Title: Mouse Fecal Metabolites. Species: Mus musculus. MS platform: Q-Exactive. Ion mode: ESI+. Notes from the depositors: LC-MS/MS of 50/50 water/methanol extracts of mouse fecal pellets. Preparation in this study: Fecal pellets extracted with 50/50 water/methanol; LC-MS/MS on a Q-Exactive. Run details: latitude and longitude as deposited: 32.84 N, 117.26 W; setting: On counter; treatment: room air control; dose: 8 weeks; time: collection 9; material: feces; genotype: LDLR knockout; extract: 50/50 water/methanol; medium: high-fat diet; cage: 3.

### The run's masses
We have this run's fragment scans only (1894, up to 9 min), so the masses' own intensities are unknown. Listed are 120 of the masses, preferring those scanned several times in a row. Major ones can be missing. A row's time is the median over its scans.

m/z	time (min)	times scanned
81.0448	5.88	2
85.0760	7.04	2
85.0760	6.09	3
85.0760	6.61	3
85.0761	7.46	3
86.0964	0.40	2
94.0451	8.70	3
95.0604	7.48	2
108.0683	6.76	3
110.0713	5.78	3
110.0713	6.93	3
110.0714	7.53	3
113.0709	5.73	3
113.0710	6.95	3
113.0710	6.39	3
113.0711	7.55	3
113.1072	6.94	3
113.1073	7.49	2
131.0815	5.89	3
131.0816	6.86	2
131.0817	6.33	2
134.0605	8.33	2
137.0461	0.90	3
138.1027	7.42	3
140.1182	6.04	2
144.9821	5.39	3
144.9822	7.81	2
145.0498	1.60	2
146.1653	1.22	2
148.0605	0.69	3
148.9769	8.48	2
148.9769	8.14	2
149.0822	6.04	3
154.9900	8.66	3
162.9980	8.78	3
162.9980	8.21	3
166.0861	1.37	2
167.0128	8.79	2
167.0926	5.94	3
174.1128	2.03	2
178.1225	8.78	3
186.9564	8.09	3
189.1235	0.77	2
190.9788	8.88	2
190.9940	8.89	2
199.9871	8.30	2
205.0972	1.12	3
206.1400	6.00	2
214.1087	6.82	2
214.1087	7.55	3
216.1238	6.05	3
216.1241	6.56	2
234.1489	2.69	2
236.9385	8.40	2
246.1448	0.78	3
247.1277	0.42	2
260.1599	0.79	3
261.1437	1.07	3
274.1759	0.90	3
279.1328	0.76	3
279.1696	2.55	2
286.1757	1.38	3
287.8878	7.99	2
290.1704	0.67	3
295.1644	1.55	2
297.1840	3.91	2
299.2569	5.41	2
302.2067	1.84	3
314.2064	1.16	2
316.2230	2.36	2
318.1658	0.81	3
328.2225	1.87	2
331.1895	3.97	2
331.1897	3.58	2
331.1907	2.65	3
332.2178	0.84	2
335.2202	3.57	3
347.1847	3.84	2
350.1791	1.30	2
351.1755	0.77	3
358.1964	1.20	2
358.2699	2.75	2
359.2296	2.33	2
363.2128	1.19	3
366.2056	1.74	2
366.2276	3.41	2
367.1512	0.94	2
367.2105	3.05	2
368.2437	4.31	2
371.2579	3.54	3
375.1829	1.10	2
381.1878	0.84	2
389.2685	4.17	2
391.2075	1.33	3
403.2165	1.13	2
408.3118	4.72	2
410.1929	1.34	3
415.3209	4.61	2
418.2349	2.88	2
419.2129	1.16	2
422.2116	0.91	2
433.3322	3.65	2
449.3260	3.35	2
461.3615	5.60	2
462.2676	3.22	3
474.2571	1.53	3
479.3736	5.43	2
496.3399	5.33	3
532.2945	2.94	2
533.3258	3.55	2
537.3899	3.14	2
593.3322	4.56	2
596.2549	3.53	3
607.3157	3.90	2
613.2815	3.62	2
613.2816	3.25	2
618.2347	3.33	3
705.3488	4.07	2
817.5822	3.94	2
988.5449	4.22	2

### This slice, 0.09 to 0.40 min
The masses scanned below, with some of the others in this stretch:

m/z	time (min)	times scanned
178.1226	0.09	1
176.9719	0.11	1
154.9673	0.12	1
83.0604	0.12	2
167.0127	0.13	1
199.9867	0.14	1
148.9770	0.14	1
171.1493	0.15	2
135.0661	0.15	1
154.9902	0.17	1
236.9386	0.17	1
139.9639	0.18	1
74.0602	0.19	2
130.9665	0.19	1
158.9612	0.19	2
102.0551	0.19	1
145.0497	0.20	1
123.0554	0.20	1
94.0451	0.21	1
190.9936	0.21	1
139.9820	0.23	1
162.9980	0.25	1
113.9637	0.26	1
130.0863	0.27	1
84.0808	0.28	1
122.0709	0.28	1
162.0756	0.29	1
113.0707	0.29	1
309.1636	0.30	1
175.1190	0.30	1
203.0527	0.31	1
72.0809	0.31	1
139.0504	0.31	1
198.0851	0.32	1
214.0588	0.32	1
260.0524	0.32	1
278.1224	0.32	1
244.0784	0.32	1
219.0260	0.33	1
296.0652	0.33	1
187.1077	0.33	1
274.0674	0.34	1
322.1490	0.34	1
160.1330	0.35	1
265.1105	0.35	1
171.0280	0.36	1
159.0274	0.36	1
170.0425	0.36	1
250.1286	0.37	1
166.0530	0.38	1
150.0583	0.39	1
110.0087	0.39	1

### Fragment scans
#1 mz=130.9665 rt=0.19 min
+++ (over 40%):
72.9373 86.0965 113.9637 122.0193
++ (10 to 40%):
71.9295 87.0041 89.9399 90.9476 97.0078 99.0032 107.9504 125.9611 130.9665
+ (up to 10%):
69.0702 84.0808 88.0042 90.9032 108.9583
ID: Reads as iron adduct ion (FeC2H5NO2+). (p = 0.97)

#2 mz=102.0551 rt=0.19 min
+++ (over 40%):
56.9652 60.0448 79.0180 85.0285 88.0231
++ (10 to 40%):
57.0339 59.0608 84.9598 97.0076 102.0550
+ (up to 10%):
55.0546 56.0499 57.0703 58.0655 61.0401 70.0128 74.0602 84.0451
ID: Peaks explained: 85.0285 C4H5O2+, 74.0602 C3H8NO+, 60.0448 C2H6NO+, 58.0655 C3H8N+, 57.0339 C3H5O+, 56.0499 C3H6N+. The ion is C4H8NO2+. Much of the strong signal is not assigned to this ion.

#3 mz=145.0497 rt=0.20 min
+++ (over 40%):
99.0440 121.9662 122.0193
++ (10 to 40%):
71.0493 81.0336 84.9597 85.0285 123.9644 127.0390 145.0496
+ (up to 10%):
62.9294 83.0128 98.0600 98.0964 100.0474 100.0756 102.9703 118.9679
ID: Assigned ions: 127.0390 C6H7O3+, 99.0440 C5H7O2+, 85.0285 C4H5O2+, 71.0493 C4H7O+. The ion is C6H9O4+.

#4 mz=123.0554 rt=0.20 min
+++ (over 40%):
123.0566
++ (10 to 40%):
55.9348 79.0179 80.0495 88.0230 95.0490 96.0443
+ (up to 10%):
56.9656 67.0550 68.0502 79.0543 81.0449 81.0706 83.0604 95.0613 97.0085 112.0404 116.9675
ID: Assigned ions: 96.0443 C5H6NO+, 81.0449 C4H5N2+, 80.0495 C5H6N+, 79.0179 C5H3O+. Ion C6H7N2O+, likely [M+H]+ of C6H6N2O; structure open.

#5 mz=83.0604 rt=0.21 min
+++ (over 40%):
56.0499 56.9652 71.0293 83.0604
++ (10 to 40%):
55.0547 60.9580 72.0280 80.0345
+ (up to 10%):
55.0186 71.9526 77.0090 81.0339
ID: The ion is C4H7N2+. This scan alone may not settle the call. Much of the strong signal is not assigned to this ion.

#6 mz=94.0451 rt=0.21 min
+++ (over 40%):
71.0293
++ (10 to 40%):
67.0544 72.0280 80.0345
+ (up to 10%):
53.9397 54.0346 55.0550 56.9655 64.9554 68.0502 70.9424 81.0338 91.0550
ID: Unknown.

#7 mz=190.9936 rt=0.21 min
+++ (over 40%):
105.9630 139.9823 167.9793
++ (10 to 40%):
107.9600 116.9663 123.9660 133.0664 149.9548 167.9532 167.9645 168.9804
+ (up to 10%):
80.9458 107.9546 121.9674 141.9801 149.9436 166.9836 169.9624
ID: Likely inorganic or metal-containing ion. (p = 0.80)

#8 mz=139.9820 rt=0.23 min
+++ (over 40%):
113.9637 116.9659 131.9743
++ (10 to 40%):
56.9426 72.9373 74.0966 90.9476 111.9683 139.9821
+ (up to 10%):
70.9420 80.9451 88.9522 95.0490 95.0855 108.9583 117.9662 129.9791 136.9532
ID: Likely inorganic or metal-containing ion. (p = 0.80)

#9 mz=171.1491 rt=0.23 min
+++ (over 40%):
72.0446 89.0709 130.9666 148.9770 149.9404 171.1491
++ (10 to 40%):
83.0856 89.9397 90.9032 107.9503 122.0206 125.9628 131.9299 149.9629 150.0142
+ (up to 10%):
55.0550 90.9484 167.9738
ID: Ion formula probably C9H19N2O+. This scan alone may not settle the call. Much of the strong signal is not assigned to this ion.

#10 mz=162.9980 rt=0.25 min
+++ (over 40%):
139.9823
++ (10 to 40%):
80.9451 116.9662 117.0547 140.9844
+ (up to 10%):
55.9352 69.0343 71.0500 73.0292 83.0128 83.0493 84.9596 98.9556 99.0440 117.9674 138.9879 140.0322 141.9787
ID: Likely inorganic or metal-containing ion. (p = 0.80)

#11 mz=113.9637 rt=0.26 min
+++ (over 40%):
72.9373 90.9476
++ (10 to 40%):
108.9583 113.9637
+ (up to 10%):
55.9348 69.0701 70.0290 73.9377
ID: Reads as iron adduct ion (FeC2H4NO+). (p = 0.97)

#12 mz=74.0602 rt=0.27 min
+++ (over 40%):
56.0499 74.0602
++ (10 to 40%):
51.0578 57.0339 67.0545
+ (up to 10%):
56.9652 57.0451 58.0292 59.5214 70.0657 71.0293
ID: Fragments: 58.0292 C2H4NO+, 57.0339 C3H5O+, 56.0499 C3H6N+. Ion C3H8NO+, likely [M+H]+ of C3H7NO; structure open. (p = 0.99).
Chance of each structure for C3H7NO [M+H]+: Aminoacetone, CC(=O)CN 35% | 2-aminoprop-2-en-1-ol, C=C(N)CO 5% | Propanamide, CCC(N)=O 4% | something else 56%

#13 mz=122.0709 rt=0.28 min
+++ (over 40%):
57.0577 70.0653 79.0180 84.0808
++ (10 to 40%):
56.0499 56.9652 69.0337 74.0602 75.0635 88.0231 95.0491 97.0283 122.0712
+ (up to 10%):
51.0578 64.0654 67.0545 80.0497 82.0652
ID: Ion formula probably C6H8N3+. This spectrum alone may not be enough to confirm it.

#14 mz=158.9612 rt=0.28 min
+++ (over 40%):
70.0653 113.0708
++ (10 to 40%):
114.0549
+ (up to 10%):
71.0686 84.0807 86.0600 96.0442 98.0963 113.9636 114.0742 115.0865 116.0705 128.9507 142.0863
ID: Reads as iron adduct ion (FeC3H5NO3+). This scan alone may not settle the call. (p = 0.95)

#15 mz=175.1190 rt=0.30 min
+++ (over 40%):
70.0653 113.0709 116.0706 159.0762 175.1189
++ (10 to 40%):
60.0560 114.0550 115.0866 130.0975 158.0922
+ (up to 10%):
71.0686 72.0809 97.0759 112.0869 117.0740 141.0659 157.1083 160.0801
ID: Assigned product ions: 113.0709 C5H9N2O+, 70.0653 C4H8N+. [M+H]+ of C6H14N4O2, probably Arginine, NC(N)=NCCCC(N)C(=O)O. (p = 0.88). Likely class: Carboxylic acids and derivatives.
Chance of each structure for C6H14N4O2 [M+H]+: Arginine, NC(N)=NCCCC(N)C(=O)O 88% | something else 12%

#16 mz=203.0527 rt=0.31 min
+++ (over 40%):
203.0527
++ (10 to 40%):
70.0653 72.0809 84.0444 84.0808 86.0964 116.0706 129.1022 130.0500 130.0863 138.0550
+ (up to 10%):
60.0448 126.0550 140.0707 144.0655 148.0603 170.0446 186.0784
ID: Small ions: 130.0500 C5H8NO3+, 84.0444 C4H6NO+, 60.0448 C2H6NO+.

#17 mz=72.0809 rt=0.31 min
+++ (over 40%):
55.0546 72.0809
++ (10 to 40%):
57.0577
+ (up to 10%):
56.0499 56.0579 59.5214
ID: The ion is C4H10N+. Possibly formed in the source. (p = 1.00)

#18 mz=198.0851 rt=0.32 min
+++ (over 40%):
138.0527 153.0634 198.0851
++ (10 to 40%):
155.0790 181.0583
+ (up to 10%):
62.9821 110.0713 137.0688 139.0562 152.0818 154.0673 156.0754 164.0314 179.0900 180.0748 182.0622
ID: Peaks explained: 181.0583 C6H10N2NaO3+, 155.0790 C5H12N2NaO2+, 153.0634 C5H10N2NaO2+, 138.0527 C5H9NNaO2+. Level 2: Citrulline | C6H13N3O3 | [M+Na]+ | NC(=O)NCCCC(N)C(=O)O. Compound class: Organic acids and derivatives > Carboxylic acids and derivatives.

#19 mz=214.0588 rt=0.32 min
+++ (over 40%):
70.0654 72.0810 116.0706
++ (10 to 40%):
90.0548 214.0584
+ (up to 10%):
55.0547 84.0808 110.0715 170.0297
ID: Comes out with scan 18, and together they fit one molecule, C6H13N3O3, as [M+Na]+ there and [M+K]+ here. Fragments: 116.0706 C5H10NO2+, 110.0715 C5H8N3+, 90.0548 C3H8NO2+, 72.0810 C4H10N+, 70.0654 C4H8N+. [M+K]+ of C6H13N3O3, probably Citrulline, NC(=O)NCCCC(N)C(=O)O. (p = 0.85). Likely class: Carboxylic acids and derivatives.
Chance of each structure for C6H13N3O3 [M+K]+: Citrulline, NC(=O)NCCCC(N)C(=O)O 85% | something else 15%

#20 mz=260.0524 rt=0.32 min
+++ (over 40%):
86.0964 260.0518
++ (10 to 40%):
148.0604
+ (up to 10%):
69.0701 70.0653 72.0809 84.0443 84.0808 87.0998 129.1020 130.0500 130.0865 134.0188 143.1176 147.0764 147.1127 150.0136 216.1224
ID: Ion C8H15KNO6+, likely [M+K]+ of C8H15NO6; structure open. Another ion of the same compound would help confirm this. (p = 0.73)

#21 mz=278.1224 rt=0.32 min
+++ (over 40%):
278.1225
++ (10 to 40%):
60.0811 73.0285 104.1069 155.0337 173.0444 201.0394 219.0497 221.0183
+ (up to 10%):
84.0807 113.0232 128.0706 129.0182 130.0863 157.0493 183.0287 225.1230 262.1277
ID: Fragment formulas: 219.0497 C8H11O7+, 201.0394 C8H9O6+, 173.0444 C7H9O5+, 104.1069 C5H14NO+, 73.0285 C3H5O2+, 60.0811 C3H10N+. Ion formula probably C11H20NO7+. (p = 0.88)

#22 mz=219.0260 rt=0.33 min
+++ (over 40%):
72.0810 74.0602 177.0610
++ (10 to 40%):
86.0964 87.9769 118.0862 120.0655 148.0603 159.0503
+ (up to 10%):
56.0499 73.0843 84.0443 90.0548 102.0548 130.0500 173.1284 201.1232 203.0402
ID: Small ions: 130.0500 C5H8NO3+, 84.0443 C4H6NO+, 74.0602 C3H8NO+.

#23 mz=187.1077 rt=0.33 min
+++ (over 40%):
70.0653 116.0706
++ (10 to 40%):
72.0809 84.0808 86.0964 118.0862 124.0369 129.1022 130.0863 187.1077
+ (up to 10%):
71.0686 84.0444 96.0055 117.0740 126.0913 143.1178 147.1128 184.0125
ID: Peaks explained: 116.0706 C5H10NO2+, 70.0653 C4H8N+. Likely Alanyl-proline, CC(N)C(=O)N1CCCC1C(=O)O or a close isomer (C8H14N2O3, [M+H]+). (p = 0.73) Likely class: Carboxylic acids and derivatives.

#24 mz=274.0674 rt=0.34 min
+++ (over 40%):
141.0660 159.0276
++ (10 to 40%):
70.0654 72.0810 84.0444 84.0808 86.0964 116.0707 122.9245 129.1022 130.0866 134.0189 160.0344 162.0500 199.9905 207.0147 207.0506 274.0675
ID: Small ions: 116.0707 C5H10NO2+, 86.0964 C5H12N+, 84.0808 C5H10N+, 72.0810 C4H10N+, 70.0654 C4H8N+.

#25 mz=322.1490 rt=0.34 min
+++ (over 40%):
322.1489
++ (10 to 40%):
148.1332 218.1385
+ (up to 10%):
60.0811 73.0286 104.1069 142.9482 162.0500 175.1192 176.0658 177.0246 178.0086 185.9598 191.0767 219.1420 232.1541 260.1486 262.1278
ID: Fragment formulas: 218.1385 C10H20NO4+, 148.1332 C7H18NO2+. Ion formula probably C13H24NO8+. (p = 0.75)

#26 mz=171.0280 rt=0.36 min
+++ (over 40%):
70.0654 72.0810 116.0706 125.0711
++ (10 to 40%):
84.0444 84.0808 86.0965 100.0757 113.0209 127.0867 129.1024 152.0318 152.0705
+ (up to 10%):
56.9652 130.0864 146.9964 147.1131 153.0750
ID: Ion formula probably C6H4N4NaO+. Another ion of the same compound would help confirm this. Much of the strong signal is not assigned to this ion.

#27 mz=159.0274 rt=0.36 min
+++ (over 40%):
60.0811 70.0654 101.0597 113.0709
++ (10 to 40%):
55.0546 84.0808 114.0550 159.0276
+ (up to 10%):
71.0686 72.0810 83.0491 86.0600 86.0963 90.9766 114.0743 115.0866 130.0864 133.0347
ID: Small ions: 55.0546 C4H7+.

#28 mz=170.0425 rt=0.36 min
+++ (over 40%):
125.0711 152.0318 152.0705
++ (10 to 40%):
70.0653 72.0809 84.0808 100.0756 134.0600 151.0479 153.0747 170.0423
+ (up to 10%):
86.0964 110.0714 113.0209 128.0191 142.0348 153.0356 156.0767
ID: Peaks explained: 152.0318 C5H7NNaO3+, 113.0209 C3H6NaO3+. The ion is C5H9NNaO4+.

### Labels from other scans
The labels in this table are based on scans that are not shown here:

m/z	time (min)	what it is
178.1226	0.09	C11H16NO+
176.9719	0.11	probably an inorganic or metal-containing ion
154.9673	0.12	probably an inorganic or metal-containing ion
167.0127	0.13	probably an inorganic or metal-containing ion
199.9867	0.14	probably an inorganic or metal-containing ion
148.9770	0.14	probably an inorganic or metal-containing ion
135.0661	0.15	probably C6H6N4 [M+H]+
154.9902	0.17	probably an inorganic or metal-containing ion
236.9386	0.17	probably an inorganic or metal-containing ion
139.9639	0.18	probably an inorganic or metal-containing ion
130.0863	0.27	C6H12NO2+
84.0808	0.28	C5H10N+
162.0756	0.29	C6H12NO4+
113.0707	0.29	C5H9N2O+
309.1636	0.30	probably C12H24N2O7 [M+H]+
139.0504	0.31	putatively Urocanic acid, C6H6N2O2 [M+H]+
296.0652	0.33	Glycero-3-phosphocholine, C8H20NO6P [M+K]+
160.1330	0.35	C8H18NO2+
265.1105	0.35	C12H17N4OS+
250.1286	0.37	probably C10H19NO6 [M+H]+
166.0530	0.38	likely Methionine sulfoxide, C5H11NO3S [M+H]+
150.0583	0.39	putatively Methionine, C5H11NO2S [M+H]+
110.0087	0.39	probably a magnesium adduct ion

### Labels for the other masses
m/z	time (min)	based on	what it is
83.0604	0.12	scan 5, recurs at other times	probably C4H7N2+ (the spectrum may be mixed) (perhaps background, or a peak's tail)
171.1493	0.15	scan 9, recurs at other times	tentatively C9H19N2O+ (the spectrum may be mixed) (perhaps background, or a peak's tail)
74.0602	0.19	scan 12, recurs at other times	probably C3H7NO [M+H]+ (perhaps background, or a peak's tail)
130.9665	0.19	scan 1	probably an iron adduct ion
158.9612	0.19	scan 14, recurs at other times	probably an iron adduct ion (perhaps background, or a peak's tail)
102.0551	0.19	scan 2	probably C4H8NO2+ (the spectrum may be mixed)
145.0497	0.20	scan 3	probably C6H9O4+
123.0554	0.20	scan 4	probably C6H6N2O [M+H]+
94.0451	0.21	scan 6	unknown
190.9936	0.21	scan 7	probably an inorganic or metal-containing ion
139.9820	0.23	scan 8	probably an inorganic or metal-containing ion
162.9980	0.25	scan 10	probably an inorganic or metal-containing ion
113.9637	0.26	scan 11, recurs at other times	probably an iron adduct ion (perhaps background, or a peak's tail)
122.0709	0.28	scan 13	tentatively C6H8N3+
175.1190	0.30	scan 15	likely Arginine, C6H14N4O2 [M+H]+
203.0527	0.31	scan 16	unknown
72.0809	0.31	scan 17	C4H10N+
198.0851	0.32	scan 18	putatively Citrulline, C6H13N3O3 [M+Na]+
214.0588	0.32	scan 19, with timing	probably [M+K]+ of the molecule that gives 198.0851 (putatively Citrulline)
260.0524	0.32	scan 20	probably C8H15NO6 [M+K]+
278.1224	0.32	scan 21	tentatively C11H20NO7+
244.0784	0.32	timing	probably [M+Na]+ of the molecule that gives 260.0524 (C8H15NO6)
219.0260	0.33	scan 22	unknown
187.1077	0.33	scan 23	likely Alanyl-proline or an isomer, C8H14N2O3 [M+H]+
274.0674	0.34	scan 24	unknown
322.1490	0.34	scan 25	tentatively C13H24NO8+
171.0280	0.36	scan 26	tentatively C6H4N4NaO+ (the spectrum may be mixed)
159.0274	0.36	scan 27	unknown
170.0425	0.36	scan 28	probably C5H9NNaO4+

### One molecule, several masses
- At 0.32 min, 2 masses probably come from one molecule, putatively Citrulline (C6H13N3O3): 198.0851 [M+Na]+ and 214.0588 [M+K]+.
- At 0.32 min, 2 masses probably come from one molecule, C8H15NO6: 260.0524 [M+K]+ and 244.0784 [M+Na]+.